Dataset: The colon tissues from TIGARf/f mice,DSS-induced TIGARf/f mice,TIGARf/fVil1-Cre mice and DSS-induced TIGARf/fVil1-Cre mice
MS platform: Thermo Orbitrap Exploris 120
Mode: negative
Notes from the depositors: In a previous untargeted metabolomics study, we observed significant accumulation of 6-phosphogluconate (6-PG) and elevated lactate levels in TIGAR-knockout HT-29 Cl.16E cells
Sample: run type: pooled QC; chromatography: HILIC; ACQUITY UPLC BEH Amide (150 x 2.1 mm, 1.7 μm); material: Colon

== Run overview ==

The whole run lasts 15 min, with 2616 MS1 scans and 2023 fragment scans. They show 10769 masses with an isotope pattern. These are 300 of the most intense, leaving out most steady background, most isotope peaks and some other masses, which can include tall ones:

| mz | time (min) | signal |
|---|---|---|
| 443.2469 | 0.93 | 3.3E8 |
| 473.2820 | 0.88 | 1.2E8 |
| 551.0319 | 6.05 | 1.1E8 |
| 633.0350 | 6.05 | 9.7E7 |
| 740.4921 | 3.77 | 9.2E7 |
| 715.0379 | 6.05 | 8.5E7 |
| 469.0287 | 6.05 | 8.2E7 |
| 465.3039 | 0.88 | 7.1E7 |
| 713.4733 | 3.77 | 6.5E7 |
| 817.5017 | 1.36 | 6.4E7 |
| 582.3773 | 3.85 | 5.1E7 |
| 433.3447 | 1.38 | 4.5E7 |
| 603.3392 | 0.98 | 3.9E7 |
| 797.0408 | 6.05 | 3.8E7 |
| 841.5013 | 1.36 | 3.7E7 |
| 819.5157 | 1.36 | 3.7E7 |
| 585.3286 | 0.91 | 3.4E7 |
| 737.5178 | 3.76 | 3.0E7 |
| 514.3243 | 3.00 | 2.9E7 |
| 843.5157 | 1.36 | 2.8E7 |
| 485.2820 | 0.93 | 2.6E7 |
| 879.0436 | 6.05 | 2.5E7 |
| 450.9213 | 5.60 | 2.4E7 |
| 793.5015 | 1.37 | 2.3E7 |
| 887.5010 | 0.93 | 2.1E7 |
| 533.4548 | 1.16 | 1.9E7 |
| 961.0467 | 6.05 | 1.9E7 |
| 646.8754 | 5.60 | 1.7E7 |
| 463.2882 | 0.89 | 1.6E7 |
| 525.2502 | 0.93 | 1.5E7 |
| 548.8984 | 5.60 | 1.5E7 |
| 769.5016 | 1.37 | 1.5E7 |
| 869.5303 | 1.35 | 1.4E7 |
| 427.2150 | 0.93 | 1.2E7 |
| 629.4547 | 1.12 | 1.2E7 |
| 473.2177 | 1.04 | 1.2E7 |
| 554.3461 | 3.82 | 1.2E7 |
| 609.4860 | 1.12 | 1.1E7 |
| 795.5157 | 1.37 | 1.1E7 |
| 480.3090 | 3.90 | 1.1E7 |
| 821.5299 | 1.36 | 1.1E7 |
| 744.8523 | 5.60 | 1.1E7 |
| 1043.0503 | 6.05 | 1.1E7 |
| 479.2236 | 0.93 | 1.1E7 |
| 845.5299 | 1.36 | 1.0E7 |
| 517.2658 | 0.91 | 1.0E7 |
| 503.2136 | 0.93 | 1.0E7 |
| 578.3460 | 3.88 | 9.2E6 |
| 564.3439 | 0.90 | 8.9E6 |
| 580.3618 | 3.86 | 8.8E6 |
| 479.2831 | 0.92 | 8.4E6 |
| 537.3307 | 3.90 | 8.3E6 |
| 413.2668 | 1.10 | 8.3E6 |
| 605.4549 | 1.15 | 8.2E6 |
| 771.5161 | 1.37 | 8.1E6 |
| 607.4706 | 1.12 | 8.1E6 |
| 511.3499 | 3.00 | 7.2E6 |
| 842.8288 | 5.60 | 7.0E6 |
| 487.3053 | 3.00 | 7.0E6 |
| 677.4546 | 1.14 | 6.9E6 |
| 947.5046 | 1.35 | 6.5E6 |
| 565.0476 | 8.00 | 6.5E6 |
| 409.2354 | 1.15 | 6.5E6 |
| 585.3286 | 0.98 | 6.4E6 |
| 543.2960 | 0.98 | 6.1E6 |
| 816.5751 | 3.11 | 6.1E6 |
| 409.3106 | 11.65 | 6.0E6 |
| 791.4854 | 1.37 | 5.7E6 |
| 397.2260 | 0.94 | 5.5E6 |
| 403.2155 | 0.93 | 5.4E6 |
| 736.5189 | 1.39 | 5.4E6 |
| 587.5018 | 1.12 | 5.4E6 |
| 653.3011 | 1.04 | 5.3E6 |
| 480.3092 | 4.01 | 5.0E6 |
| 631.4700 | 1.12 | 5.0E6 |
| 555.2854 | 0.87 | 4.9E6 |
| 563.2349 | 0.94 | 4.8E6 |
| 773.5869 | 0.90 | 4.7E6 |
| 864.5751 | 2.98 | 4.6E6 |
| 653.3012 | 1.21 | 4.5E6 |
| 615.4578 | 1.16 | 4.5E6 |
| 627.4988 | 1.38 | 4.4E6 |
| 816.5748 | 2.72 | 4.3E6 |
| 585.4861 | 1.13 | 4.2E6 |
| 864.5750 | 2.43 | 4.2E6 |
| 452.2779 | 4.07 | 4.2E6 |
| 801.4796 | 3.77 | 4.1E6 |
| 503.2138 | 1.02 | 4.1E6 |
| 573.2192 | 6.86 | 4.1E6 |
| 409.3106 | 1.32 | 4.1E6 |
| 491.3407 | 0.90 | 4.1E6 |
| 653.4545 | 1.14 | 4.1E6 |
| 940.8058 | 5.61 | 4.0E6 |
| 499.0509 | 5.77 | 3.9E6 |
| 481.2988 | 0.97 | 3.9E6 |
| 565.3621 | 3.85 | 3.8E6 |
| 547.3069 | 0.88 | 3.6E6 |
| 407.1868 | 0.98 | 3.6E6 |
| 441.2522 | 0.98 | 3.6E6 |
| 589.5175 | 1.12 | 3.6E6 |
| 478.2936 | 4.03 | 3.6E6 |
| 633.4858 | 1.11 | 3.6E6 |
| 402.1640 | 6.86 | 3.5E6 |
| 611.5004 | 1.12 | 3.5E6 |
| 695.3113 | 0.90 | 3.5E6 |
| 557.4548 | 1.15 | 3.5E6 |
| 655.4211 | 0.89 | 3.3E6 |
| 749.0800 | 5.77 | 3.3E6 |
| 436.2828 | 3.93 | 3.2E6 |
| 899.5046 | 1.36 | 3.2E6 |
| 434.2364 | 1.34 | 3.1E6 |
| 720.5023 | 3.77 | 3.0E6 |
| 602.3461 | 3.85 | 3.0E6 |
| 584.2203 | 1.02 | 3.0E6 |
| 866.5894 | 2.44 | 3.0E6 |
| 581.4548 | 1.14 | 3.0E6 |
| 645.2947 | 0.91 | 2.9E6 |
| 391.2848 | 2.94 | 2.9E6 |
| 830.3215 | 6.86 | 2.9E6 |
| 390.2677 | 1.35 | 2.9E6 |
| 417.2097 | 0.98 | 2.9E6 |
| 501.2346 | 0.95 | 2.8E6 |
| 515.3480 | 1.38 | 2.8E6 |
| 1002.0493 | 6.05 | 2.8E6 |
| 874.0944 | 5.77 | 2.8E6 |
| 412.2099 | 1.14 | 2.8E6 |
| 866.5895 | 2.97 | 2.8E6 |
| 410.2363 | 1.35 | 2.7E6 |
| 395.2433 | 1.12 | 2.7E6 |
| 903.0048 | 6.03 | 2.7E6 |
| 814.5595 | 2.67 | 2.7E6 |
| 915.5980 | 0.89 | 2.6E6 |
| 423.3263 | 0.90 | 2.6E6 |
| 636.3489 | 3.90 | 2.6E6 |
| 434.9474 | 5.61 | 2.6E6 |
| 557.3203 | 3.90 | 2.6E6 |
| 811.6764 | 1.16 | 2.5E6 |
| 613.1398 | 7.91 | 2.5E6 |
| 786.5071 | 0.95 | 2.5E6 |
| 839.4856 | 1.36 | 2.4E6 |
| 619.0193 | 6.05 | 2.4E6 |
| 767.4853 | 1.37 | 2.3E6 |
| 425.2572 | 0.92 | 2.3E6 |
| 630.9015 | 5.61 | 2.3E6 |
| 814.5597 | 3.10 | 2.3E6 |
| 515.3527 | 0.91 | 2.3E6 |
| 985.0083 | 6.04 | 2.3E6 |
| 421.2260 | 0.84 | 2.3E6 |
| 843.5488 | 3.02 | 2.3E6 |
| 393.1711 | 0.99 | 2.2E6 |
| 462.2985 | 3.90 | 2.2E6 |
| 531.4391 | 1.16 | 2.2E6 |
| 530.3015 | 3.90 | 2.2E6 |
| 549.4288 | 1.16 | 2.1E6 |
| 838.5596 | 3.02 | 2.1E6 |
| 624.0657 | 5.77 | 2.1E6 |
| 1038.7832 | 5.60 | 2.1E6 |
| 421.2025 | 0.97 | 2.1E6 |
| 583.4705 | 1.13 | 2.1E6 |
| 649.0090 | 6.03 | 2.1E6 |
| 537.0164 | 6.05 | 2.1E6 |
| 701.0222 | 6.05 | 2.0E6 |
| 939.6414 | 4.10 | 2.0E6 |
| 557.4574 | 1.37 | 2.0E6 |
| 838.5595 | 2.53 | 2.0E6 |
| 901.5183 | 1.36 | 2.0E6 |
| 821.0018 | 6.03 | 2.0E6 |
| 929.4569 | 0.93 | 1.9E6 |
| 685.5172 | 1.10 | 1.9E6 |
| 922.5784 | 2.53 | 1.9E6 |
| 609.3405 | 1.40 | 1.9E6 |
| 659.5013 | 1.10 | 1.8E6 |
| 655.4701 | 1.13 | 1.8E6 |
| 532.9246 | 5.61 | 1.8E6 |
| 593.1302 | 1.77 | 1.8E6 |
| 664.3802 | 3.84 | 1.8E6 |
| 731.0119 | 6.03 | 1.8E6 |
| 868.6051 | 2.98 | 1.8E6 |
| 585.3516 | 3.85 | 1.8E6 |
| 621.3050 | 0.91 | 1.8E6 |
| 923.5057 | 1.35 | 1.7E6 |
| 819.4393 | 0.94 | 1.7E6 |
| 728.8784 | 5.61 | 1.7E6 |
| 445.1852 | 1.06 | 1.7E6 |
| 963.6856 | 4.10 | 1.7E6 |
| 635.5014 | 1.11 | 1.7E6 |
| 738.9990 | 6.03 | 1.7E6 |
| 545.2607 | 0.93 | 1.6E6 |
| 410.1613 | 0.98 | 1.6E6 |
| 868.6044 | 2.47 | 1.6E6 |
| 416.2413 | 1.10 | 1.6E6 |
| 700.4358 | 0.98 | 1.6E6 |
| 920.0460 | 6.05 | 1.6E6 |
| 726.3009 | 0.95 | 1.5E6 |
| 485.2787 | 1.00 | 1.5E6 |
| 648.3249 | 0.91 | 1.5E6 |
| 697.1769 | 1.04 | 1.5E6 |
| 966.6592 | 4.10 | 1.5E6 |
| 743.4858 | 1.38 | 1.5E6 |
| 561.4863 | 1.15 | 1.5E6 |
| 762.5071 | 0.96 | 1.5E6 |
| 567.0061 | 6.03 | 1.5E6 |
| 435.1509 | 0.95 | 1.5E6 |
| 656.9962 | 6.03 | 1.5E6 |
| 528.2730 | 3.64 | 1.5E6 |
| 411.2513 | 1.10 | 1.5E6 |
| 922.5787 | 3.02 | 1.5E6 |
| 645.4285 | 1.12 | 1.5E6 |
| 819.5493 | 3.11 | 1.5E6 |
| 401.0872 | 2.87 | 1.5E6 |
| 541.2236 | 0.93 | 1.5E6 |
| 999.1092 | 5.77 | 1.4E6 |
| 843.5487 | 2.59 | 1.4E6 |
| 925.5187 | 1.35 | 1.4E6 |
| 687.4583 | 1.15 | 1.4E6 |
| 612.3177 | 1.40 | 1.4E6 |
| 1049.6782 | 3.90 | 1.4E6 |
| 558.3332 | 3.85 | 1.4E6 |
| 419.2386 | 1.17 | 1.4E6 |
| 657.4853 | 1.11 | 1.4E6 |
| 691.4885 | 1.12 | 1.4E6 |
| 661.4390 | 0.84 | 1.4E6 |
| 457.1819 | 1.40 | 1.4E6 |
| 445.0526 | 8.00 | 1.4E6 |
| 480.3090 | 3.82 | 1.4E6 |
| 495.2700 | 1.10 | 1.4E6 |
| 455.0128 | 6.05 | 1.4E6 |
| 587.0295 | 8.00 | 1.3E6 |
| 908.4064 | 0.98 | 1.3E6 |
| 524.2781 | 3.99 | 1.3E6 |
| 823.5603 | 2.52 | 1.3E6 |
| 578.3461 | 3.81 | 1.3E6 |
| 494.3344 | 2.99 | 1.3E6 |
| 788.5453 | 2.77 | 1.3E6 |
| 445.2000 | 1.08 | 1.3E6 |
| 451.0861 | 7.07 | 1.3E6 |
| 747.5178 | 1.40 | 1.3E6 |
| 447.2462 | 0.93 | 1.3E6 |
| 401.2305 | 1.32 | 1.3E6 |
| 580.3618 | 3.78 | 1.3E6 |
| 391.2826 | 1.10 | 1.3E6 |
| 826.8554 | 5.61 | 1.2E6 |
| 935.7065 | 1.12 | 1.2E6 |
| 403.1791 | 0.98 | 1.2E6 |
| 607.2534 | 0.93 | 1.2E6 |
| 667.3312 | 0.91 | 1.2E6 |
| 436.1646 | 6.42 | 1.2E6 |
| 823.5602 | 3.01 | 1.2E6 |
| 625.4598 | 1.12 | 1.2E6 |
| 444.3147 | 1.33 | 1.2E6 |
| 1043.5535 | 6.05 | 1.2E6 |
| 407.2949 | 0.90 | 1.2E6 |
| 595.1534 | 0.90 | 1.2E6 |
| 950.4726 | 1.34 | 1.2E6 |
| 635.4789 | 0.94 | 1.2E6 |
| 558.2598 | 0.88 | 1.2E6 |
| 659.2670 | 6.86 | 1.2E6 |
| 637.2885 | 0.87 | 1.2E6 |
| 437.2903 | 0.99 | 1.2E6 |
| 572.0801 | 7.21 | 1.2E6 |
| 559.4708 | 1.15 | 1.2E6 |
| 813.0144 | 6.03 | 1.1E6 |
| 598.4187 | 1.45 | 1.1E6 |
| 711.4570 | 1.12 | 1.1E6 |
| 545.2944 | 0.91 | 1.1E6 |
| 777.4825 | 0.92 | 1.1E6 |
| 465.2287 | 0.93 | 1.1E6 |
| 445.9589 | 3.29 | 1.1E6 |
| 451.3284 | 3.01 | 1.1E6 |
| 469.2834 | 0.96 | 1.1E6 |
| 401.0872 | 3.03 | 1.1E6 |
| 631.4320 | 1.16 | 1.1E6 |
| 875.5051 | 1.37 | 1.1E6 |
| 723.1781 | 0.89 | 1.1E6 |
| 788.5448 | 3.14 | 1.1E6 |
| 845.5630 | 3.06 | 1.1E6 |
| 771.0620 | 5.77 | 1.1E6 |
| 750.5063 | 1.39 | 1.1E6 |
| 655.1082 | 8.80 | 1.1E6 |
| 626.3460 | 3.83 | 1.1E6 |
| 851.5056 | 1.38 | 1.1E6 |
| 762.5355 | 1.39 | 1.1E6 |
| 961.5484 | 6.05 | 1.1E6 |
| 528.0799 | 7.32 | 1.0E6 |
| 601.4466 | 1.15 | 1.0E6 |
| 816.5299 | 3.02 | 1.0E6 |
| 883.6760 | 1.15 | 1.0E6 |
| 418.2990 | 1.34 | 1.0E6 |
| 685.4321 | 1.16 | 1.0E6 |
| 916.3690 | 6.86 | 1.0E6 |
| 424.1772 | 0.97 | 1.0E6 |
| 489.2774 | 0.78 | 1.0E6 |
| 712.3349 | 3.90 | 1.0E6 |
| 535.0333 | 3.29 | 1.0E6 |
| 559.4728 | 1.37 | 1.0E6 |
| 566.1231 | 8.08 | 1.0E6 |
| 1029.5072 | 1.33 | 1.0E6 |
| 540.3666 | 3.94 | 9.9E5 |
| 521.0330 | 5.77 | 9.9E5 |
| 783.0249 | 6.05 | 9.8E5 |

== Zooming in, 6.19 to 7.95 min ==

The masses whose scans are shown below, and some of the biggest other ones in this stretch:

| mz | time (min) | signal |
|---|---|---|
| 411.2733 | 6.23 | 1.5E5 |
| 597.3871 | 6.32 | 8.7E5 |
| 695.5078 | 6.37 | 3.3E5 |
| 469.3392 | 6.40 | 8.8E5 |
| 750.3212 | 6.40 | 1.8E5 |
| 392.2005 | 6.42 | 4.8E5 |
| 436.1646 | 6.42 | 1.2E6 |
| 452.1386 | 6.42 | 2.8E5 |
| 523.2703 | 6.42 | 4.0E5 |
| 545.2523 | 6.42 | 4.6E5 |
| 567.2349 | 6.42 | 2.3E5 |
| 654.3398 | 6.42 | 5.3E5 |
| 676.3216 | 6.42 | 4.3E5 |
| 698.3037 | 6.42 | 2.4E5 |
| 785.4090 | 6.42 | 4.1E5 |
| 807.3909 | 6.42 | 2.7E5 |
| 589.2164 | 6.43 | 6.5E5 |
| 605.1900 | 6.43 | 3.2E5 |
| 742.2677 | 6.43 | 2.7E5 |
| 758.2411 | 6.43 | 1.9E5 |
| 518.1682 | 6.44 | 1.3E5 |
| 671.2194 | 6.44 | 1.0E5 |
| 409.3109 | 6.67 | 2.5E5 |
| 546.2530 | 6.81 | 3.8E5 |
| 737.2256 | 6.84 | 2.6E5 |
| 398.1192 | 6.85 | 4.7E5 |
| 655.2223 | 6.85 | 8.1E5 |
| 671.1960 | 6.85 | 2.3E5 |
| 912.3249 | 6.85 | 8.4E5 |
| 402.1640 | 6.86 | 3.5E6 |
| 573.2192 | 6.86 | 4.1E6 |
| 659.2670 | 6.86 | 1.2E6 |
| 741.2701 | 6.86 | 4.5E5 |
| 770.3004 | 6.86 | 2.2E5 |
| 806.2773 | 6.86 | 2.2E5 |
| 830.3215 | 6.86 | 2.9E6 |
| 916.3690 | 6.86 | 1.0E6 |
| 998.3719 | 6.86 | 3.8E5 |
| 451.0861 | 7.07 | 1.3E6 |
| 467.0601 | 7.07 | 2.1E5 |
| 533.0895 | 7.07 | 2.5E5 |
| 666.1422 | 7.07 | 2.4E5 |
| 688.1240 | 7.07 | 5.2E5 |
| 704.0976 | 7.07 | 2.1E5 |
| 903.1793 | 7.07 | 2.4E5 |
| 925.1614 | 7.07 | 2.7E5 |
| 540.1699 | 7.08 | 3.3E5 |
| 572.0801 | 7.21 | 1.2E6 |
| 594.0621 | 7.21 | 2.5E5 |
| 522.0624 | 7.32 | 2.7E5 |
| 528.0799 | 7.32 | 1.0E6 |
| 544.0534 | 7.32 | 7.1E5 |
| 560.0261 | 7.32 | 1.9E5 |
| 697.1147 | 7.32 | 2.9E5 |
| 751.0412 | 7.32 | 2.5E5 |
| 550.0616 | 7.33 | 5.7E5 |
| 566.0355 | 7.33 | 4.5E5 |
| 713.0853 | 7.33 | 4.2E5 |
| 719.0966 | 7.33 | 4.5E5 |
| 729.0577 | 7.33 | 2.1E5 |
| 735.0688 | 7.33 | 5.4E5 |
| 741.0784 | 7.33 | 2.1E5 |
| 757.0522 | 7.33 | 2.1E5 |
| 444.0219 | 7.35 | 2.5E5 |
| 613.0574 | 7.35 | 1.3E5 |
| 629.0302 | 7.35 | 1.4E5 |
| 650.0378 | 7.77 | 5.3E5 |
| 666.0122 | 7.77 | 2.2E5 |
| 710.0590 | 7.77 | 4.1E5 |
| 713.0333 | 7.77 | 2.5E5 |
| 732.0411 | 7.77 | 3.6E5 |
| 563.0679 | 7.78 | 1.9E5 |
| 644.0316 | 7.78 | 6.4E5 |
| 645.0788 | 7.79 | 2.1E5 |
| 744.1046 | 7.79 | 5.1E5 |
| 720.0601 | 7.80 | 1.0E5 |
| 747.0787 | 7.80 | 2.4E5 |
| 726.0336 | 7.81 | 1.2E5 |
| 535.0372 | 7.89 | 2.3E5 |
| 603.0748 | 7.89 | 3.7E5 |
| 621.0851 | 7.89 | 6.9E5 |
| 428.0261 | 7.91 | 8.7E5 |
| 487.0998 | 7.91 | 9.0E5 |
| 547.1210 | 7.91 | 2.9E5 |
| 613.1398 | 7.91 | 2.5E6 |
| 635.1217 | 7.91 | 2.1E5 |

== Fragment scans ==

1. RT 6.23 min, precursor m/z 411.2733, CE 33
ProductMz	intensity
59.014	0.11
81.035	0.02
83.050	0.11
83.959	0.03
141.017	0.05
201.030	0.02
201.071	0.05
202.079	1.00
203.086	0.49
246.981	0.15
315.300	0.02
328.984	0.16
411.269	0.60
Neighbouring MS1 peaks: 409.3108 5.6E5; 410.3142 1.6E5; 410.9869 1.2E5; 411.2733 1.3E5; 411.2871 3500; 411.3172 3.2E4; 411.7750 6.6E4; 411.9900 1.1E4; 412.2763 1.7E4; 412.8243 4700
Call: Fragments with one fitting formula: 83.050 C5H7O-, 59.014 C2H3O2-. No confident formula. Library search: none. The spectrum may be mixed.

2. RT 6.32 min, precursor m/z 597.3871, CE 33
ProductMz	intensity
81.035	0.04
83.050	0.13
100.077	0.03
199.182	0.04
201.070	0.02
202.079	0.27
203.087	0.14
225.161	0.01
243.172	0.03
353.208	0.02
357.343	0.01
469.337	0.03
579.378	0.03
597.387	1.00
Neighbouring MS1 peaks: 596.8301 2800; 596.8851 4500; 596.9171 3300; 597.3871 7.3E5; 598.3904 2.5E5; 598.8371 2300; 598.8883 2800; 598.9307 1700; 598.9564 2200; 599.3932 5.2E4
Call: Fragments with one fitting formula: 100.077 C5H10NO-, 83.050 C5H7O-, 81.035 C5H5O-. No confident formula. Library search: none.

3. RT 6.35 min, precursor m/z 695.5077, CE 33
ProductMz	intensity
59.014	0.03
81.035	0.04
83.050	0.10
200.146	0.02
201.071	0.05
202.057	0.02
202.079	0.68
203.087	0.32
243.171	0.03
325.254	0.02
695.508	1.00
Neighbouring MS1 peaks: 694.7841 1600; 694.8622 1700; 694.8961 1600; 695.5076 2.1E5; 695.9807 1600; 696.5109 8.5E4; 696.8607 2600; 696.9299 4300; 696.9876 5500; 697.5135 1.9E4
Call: Fragments with one fitting formula: 83.050 C5H7O-, 81.035 C5H5O-. No confident formula. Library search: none.

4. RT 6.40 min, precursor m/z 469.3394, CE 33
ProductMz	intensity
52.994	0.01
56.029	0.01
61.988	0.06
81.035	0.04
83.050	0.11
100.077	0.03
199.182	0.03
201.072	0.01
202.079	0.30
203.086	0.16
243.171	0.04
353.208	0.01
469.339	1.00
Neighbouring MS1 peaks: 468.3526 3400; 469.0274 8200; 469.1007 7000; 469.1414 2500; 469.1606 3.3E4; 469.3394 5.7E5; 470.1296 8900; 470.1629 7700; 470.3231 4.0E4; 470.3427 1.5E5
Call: Fragments with one fitting formula: 100.077 C5H10NO-, 83.050 C5H7O-, 81.035 C5H5O-. No confident formula. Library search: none.

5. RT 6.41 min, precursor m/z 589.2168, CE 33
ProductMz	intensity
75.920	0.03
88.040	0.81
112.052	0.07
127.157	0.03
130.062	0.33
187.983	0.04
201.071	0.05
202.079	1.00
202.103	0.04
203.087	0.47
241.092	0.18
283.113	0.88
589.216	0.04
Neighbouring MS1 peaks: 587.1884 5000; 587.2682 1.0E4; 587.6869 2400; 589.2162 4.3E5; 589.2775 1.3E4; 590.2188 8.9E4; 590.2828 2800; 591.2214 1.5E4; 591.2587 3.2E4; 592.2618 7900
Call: Fragments with one fitting formula: 112.052 C4H6N3O-, 88.040 C3H6NO2-. No confident formula. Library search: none.

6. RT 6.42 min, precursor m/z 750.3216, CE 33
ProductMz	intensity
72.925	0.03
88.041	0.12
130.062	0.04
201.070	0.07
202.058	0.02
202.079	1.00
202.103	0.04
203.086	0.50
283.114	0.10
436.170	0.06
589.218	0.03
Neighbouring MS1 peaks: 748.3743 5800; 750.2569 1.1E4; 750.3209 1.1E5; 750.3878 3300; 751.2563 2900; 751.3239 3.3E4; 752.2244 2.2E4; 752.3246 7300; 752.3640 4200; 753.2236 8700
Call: Level 4: C38H44F3N7O6 | [M-H]-.
Fragment ions:
88.041 C3H6NO2-

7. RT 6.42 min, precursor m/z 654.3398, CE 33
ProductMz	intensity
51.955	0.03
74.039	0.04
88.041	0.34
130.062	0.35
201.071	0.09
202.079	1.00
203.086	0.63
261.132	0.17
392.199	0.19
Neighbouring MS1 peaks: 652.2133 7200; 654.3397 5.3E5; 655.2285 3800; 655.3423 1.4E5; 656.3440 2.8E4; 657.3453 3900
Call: Fragments with one fitting formula: 88.041 C3H6NO2-. Formula candidates: C35H48N3O9- 0.43. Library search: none.

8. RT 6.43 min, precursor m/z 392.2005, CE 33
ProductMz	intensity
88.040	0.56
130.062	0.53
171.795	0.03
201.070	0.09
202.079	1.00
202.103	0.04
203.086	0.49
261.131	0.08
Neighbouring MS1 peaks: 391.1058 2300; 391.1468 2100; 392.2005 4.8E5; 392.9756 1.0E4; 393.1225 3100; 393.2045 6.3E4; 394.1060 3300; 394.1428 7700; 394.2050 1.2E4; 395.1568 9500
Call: Fragments with one fitting formula: 88.040 C3H6NO2-. Formula candidates: C20H30N3O3S- 0.19. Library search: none.

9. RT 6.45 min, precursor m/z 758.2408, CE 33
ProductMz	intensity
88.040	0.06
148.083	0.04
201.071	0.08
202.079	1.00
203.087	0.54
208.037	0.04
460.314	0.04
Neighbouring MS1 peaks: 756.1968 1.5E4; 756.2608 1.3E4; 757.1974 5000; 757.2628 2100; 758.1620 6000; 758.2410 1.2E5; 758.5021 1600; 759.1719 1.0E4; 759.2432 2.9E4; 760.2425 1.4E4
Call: Fragments with one fitting formula: 88.040 C3H6NO2-. Formula candidates: C35H40N3O16- 0.19. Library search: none.

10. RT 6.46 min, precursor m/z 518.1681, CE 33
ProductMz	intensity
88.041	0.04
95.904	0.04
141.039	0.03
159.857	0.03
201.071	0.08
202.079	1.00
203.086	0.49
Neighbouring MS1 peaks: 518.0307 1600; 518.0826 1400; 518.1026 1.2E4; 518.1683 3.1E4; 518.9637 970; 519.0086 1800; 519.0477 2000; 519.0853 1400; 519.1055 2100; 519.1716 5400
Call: Formula candidates: C25H28NO11- 0.09. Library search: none.

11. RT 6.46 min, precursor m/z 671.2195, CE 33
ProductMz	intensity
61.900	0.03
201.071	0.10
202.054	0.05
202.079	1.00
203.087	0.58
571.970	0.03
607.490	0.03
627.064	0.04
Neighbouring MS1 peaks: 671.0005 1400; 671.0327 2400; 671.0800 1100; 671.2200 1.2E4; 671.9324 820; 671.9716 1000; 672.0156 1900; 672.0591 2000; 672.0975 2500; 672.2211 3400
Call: Best ion formula, uncertain: C30H39O17-.

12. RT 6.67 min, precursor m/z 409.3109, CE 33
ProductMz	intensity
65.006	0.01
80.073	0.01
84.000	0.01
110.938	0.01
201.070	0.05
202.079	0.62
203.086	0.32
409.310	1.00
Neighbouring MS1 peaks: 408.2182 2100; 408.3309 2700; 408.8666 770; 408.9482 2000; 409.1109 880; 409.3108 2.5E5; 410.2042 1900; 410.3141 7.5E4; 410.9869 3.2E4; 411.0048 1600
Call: Best ion formula, uncertain: C28H41O2-.

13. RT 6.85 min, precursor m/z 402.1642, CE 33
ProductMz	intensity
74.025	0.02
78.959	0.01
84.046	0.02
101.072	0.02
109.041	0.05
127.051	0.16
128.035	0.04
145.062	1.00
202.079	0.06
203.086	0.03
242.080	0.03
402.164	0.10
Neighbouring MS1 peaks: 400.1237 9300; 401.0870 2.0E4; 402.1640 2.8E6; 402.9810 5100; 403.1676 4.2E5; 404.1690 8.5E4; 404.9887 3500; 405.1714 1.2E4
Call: Fragments with one fitting formula: 145.062 C5H9N2O3-, 127.051 C5H7N2O2-. No confident formula. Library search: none.

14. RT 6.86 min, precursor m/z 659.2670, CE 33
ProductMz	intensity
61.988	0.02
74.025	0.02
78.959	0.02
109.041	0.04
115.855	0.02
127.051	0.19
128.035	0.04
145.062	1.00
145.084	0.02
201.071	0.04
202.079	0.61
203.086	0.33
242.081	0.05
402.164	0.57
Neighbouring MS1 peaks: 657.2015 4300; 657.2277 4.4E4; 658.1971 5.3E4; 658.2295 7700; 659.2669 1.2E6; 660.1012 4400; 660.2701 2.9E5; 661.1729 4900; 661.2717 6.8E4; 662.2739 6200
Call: Fragments with one fitting formula: 145.062 C5H9N2O3-, 127.051 C5H7N2O2-. No confident formula. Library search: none.

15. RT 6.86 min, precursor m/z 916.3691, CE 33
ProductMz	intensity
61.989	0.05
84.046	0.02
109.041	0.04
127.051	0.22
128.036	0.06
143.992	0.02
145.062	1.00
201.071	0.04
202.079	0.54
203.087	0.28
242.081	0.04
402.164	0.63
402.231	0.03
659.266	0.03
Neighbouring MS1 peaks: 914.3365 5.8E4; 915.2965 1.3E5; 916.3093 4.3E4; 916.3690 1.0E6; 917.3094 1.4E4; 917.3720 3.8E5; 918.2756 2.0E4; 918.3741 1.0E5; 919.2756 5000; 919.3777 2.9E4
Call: Fragments with one fitting formula: 145.062 C5H9N2O3-, 128.036 C5H6NO3-, 127.051 C5H7N2O2-. No confident formula. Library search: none.

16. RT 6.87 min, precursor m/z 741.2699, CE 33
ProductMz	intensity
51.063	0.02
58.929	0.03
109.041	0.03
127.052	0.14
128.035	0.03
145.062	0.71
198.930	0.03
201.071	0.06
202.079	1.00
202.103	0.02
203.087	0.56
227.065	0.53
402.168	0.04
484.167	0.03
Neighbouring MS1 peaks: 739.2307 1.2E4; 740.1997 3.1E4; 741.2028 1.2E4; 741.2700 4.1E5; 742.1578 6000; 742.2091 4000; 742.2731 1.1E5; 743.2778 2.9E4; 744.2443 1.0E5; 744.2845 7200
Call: Formula candidates: C26H50N2O20P- 0.54. If C26H50N2O20P-: fragment formulas: 145.062 C5H9N2O3-, 127.052 C5H7N2O2-. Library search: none.

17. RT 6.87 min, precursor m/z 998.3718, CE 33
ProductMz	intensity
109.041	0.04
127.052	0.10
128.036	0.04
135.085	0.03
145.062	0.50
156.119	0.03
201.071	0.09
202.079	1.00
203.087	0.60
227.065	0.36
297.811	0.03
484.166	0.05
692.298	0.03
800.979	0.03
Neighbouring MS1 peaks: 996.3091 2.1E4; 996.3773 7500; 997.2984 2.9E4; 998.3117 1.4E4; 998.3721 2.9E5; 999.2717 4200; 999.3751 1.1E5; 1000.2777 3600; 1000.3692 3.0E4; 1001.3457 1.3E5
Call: Fragments with one fitting formula: 145.062 C5H9N2O3-, 127.052 C5H7N2O2-. No confident formula. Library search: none.

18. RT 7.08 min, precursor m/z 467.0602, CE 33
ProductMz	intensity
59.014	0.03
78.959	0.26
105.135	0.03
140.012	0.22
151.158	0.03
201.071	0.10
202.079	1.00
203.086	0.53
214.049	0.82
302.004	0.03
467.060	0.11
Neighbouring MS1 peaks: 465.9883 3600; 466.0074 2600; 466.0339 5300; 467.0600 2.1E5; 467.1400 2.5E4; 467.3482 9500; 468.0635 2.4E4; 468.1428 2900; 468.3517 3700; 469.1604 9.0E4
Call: Formula candidates: C16H20O14P- 0.45. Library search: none.

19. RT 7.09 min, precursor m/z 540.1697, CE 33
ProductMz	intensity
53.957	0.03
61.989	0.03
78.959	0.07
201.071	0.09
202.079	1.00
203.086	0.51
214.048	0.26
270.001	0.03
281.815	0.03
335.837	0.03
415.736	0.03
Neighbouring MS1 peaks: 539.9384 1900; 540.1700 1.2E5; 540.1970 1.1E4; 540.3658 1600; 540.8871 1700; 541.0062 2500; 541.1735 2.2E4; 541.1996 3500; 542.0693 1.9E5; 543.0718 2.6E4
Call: Formula candidates: C17H35NO16P- 0.71; C28H30NO8S- 0.27. The first would be C16H34NO14P as [M+HCOO]-. If C17H35NO16P-: fragment formulas: 214.048 C5H13NO6P-, 78.959 O3P-. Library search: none.

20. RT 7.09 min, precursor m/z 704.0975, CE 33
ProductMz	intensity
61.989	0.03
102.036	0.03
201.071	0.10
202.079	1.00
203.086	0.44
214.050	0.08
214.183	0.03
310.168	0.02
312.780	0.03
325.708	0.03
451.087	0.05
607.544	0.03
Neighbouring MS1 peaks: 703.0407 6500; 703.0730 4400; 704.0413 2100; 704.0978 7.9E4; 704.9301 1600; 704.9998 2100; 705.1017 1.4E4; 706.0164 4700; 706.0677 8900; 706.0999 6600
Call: Ion C21H24F2N5O20-; neutral C21H25F2N5O20, RDBE 11; structure open.

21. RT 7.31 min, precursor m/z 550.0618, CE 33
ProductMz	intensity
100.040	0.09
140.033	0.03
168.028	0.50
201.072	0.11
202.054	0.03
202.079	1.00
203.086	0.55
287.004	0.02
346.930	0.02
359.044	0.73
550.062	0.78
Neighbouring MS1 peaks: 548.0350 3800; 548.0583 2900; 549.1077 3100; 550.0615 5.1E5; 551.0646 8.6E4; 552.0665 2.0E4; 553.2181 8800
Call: Fragments with one fitting formula: 100.040 C4H6NO2-. Formula candidates: C18H20N3O15S- 0.16. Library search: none.

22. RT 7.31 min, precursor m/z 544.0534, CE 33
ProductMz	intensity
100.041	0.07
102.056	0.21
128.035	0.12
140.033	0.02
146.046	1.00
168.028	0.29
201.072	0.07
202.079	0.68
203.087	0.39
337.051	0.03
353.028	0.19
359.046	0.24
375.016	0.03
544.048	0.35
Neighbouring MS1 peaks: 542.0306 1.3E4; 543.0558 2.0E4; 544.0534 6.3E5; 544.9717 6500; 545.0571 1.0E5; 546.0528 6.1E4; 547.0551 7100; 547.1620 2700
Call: Fragments with one fitting formula: 146.046 C5H8NO4-, 128.035 C5H6NO3-, 102.056 C4H8NO2-, 100.041 C4H6NO2-. Formula candidates: C17H23NO15PS- 0.16. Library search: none.

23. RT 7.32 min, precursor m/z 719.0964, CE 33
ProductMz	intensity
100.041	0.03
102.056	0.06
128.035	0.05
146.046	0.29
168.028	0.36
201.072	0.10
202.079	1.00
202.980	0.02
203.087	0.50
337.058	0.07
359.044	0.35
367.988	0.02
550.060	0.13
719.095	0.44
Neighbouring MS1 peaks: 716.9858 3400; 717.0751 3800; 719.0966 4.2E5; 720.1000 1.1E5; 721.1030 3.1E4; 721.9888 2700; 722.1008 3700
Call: Fragments with one fitting formula: 146.046 C5H8NO4-, 102.056 C4H8NO2-. No confident formula. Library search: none.

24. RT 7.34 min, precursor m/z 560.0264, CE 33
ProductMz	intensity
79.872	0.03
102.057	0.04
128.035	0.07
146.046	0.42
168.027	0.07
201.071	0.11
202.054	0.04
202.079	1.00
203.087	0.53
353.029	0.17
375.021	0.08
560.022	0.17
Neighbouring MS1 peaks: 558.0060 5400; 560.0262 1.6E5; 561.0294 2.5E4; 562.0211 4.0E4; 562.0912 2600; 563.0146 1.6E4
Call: Fragments with one fitting formula: 146.046 C5H8NO4-, 128.035 C5H6NO3-. No confident formula. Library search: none.

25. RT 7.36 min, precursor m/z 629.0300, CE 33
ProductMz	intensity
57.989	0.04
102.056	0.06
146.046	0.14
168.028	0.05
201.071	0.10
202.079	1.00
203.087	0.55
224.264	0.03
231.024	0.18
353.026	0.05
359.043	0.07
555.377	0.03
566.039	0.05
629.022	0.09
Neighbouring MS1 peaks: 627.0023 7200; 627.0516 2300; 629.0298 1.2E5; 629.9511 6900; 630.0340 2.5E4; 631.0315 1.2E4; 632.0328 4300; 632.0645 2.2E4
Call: Fragments with one fitting formula: 146.046 C5H8NO4-, 102.056 C4H8NO2-. Formula candidates: C22H18N2O18P- 0.16. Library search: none.

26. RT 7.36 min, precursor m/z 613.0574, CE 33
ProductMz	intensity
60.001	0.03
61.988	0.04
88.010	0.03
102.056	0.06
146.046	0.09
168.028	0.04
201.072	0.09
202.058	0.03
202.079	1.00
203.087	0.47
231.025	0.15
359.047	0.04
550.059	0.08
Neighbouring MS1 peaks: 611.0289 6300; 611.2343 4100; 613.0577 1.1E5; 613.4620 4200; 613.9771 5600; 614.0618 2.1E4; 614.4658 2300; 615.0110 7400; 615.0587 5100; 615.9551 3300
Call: Fragments with one fitting formula: 146.046 C5H8NO4-, 102.056 C4H8NO2-. No confident formula. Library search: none.

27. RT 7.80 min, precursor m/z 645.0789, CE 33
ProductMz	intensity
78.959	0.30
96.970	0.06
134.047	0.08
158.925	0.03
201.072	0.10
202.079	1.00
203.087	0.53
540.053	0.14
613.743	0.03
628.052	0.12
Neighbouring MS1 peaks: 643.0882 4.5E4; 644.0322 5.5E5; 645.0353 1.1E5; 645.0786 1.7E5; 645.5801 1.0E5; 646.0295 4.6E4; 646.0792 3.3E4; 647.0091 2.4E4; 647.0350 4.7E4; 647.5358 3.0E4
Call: Fragments with one fitting formula: 134.047 C5H4N5-. Formula candidates: C18H27N6O14P2S- 0.09. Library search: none. The spectrum may be mixed.

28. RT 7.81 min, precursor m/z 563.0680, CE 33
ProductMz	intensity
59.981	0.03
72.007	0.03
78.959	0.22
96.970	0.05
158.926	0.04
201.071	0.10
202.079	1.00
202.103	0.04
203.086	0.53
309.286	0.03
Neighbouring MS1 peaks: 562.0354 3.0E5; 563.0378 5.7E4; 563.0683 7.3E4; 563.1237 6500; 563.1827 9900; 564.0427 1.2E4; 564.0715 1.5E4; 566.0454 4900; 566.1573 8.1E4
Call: Likely formula C16H26N2O16P2 ([M-H]-, ion C16H25N2O16P2-).
Fragment ions:
78.959 O3P-
96.970 H2O4P-

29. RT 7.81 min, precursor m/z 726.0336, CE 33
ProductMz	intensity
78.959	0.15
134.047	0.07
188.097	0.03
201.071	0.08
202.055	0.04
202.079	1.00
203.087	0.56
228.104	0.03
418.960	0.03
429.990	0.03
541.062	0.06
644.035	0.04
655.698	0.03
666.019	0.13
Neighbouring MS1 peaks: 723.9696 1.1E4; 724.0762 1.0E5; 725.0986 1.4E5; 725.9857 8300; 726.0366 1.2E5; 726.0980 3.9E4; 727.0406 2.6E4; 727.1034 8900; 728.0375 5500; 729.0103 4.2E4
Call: Fragments with one fitting formula: 134.047 C5H4N5-. Formula candidates: C21H22N5O20P2- 0.49. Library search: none.

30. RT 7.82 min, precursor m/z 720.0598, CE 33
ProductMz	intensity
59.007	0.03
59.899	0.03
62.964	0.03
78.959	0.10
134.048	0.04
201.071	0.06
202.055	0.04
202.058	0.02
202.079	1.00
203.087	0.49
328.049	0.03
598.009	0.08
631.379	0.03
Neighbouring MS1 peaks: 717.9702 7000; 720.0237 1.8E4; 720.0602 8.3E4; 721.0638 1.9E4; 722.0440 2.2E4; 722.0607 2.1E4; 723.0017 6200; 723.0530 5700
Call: No confident formula. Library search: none.

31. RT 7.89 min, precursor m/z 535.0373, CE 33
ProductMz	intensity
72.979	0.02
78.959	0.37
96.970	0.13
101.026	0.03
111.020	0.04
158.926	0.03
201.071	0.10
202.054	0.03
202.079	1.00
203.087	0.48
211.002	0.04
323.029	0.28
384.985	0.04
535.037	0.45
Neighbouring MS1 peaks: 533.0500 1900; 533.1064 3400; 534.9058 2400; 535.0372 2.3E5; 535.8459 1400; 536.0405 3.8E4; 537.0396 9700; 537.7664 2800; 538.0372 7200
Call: Likely formula C14H22N2O16P2 ([M-H]-, ion C14H21N2O16P2-). Likely class: Pyrimidine nucleotides.
Fragment ions:
78.959 O3P-
96.970 H2O4P-
111.020 C4H3N2O2-
211.002 C5H8O7P-
323.029 C9H12N2O9P-
535.037 C14H21N2O16P2- (precursor)
Candidates for C14H22N2O16P2 [M-H]-, with the chance of each:
UDP-xylose, O=c1nc(O)ccn1C1OC(COP(=O)(O)OP(=O)(O)OC2OCC(O)C(O)C2O)C(O)C1O 0.29
O=c1ccn(C2OC(COP(=O)(O)OP(=O)(O)OC3OC(CO)C(O)C3O)C(O)C2O)c(=O)[nH]1 0.22
Uridine 5'-(alpha-apio-furanosyl pyrophosphate), O=c1ccn(C2OC(COP(=O)(O)OP(=O)(O)OC3OCC(O)(CO)C3O)C(O)C2O)c(=O)[nH]1 0.06
O=c1ccn(C2OC(COP(=O)(O)OP(=O)(O)OCC3OC(O)C(O)C3O)C(O)C2O)c(=O)[nH]1 0.05
not listed 0.38

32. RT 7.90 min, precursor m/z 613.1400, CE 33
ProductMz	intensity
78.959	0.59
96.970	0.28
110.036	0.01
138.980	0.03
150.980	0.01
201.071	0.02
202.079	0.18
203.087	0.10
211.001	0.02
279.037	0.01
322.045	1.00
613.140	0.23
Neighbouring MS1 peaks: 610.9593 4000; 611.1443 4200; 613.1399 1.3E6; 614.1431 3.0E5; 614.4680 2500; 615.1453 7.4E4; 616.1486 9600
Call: [M-H]- of C20H31N4O16P, probably CMP-N-acetyl-beta-neuraminate, CC(=O)NC1C(O)CC(OP(=O)(O)OCC2OC(n3ccc(N)nc3=O)C(O)C2O)(C(=O)O)OC1C(O)C(O)CO. Likely class: Pyrimidine nucleotides.
Fragment ions:
78.959 O3P- metaphosphate
96.970 H2O4P- dihydrogen phosphate
322.045 C9H13N3O8P- from *OP(=O)(O)OCC1OC(n2ccc(N)nc2=O)C(O)C1O
613.140 C20H30N4O16P- (precursor)
Candidates for C20H31N4O16P [M-H]-, with the chance of each:
CMP-N-acetyl-beta-neuraminate, CC(=O)NC1C(O)CC(OP(=O)(O)OCC2OC(n3ccc(N)nc3=O)C(O)C2O)(C(=O)O)OC1C(O)C(O)CO 0.75
not listed 0.25

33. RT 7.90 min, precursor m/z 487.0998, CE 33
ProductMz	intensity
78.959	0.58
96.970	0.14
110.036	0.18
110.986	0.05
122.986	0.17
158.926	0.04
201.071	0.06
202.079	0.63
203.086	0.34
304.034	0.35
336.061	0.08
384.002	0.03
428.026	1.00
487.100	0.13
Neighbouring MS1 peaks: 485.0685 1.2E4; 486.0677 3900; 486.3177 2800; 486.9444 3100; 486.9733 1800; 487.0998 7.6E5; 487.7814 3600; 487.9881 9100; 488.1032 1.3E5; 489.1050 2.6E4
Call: Formula C14H26N4O11P2, ion [M-H]-. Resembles Citicoline (C[N+](C)(C)CCOP(=O)([O-])OP(=O)(O)OCC1OC(n2ccc(N)nc2=O)C(O)C1O) but not peak for peak; possibly an isomer. Belongs to Nucleosides, nucleotides, and analogues > Pyrimidine nucleotides.
Fragment ions:
78.959 O3P-
96.970 H2O4P-
110.036 C4H4N3O-
122.986 C2H4O4P-
304.034 C9H11N3O7P- (C5H14NO4P lost)
428.026 C11H16N3O11P2- (C3H9N lost)
487.100 C14H25N4O11P2- (precursor)

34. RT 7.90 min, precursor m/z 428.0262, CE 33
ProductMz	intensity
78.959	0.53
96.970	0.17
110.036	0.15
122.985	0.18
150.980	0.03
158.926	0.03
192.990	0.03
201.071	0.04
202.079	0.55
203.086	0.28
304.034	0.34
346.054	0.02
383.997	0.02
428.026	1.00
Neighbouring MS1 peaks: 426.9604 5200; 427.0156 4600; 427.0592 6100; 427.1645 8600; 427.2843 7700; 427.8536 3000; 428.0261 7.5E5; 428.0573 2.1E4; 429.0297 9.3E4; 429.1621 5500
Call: Elutes with scan 33, whose fragments include this mass, so it may be a piece broken off in the ion source. Without that clue: The ion is C11H16N3O11P2-.
Fragment ions:
78.959 O3P-
96.970 H2O4P-
110.036 C4H4N3O-
122.985 C2H4O4P-
150.980 C3H4O5P-
192.990 C5H6O6P-
304.034 C9H11N3O7P- (C2H5O4P lost)
428.026 C11H16N3O11P2- (precursor)

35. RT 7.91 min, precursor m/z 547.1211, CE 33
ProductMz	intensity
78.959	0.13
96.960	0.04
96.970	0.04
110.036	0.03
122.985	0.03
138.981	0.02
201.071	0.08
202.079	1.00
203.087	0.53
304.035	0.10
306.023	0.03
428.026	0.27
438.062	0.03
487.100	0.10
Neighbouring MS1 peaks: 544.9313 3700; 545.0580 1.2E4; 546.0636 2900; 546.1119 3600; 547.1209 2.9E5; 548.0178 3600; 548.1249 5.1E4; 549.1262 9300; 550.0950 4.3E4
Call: Comes out with scan 33, and together they fit one molecule, C14H26N4O11P2, as [M-H]- there and [M+CH3COO]- here. Citicoline, C[N+](C)(C)CCOP(=O)(O)OP(=O)([O-])OCC1OC(n2ccc(N)nc2=O)C(O)C1O or a close isomer (C14H26N4O11P2, [M+CH3COO]-). Likely class: Pyrimidine nucleotides. This ion alone may not settle the call.
Fragment ions:
78.959 O3P-
96.970 H2O4P-
304.035 C7H16NO8P2-
428.026 C11H16N3O11P2- (C5H13NO2 lost)
487.100 C14H25N4O11P2- (C2H4O2 lost)

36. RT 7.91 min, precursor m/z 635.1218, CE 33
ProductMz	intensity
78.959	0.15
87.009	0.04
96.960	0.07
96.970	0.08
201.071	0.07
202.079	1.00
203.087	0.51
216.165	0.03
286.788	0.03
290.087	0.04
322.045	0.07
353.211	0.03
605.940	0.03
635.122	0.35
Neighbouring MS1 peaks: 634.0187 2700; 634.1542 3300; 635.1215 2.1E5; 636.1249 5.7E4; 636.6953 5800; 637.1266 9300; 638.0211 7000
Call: Comes out with scan 32, and together they fit one molecule, C20H31N4O16P, as [M-H]- there and [M+Na-2H]- here. [M+Na-2H]- of C20H31N4O16P, probably CMP-N-acetyl-beta-neuraminate, CC(=O)NC1C(O)CC(OP(=O)(O)OCC2OC(n3ccc(N)nc3=O)C(O)C2O)(C(=O)O)OC1C(O)C(O)CO. Likely class: Pyrimidine nucleotides. This ion alone may not settle the call.
Fragment ions:
78.959 O3P- metaphosphate
96.970 H2O4P- dihydrogen phosphate
635.122 C20H29N4NaO16P- (precursor)

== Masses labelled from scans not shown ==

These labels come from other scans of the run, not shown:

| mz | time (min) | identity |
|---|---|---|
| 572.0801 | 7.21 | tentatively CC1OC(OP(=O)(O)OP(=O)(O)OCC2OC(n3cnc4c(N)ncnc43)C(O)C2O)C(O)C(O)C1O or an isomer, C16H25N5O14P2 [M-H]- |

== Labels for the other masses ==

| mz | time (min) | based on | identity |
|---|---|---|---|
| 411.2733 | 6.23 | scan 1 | no label |
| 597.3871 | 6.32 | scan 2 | no label |
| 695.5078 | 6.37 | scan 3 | no label |
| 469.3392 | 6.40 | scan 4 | no label |
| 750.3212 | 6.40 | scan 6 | probably C38H44F3N7O6 [M-H]- |
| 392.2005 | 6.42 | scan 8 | no label |
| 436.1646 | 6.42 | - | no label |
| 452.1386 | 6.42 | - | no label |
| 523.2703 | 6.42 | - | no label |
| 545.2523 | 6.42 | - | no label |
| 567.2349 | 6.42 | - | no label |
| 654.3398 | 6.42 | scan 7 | no label |
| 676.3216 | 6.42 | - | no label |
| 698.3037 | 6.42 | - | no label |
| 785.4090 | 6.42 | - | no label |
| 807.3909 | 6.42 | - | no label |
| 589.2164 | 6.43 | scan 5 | no label |
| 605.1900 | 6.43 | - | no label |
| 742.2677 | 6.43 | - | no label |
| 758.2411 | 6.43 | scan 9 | no label |
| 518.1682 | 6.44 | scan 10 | no label |
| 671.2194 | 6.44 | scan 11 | tentatively C30H39O17- |
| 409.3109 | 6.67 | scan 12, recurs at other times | tentatively C28H41O2- (perhaps background, or a peak's tail) |
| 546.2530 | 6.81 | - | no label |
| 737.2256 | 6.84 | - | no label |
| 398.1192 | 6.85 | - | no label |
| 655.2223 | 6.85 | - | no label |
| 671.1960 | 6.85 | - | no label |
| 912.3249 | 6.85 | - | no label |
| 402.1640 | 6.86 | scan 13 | no label |
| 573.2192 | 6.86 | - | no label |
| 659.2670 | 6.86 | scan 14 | no label |
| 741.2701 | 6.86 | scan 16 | no label |
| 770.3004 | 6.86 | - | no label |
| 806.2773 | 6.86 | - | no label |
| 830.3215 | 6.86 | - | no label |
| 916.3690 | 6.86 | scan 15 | no label |
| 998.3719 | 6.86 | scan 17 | no label |
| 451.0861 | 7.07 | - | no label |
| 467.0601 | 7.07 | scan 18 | no label |
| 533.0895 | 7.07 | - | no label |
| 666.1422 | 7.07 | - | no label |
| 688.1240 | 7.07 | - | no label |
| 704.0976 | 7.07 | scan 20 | C21H24F2N5O20- |
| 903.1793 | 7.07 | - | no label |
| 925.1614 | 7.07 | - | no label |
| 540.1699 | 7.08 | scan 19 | no label |
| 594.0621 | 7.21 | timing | probably [M+Na-2H]- of the molecule that gives 572.0801 (C16H25N5O14P2) |
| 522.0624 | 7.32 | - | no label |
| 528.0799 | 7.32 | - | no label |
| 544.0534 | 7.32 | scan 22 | no label |
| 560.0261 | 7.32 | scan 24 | no label |
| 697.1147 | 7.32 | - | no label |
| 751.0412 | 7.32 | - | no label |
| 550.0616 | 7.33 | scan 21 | no label |
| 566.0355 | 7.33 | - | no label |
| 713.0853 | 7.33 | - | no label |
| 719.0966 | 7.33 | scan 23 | no label |
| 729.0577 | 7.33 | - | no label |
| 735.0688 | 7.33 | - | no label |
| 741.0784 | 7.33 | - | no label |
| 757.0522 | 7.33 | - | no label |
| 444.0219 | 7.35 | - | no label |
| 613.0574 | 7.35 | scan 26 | no label |
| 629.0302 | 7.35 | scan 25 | no label |
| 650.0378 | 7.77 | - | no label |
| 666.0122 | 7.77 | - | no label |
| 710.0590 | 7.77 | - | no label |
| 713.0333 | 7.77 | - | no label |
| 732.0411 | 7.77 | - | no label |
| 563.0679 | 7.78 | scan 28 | probably C16H26N2O16P2 [M-H]- |
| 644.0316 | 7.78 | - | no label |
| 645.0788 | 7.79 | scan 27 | no label |
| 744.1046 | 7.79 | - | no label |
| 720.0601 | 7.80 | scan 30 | no label |
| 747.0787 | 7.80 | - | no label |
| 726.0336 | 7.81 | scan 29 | no label |
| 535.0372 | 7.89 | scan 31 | probably C14H22N2O16P2 [M-H]- |
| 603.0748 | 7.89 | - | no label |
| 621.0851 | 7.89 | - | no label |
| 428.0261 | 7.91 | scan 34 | C11H16N3O11P2- |
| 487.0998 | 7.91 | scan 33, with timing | probably [M-H]- of the molecule that gives 547.1210 (likely Citicoline or an isomer) |
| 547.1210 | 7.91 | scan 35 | likely Citicoline or an isomer, C14H26N4O11P2 [M+CH3COO]- |
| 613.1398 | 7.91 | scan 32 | likely CMP-N-acetyl-beta-neuraminate, C20H31N4O16P [M-H]- |
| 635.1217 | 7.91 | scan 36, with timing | probably [M+Na-2H]- of the molecule that gives 613.1398 (likely CMP-N-acetyl-beta-neuraminate) |

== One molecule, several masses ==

- At 7.21 min, 2 masses probably come from one molecule, tentatively CC1OC(OP(=O)(O)OP(=O)(O)OCC2OC(n3cnc4c(N)ncnc43)C(O)C2O)C(O)C(O)C1O or an isomer (C16H25N5O14P2): 572.0801 [M-H]- and 594.0621 [M+Na-2H]-.
- At 7.91 min, 2 masses probably come from one molecule, likely CMP-N-acetyl-beta-neuraminate (C20H31N4O16P): 613.1398 [M-H]- and 635.1217 [M+Na-2H]-.
- At 7.91 min, 2 masses probably come from one molecule, likely Citicoline or an isomer (C14H26N4O11P2): 547.1210 [M+CH3COO]- and 487.0998 [M-H]-.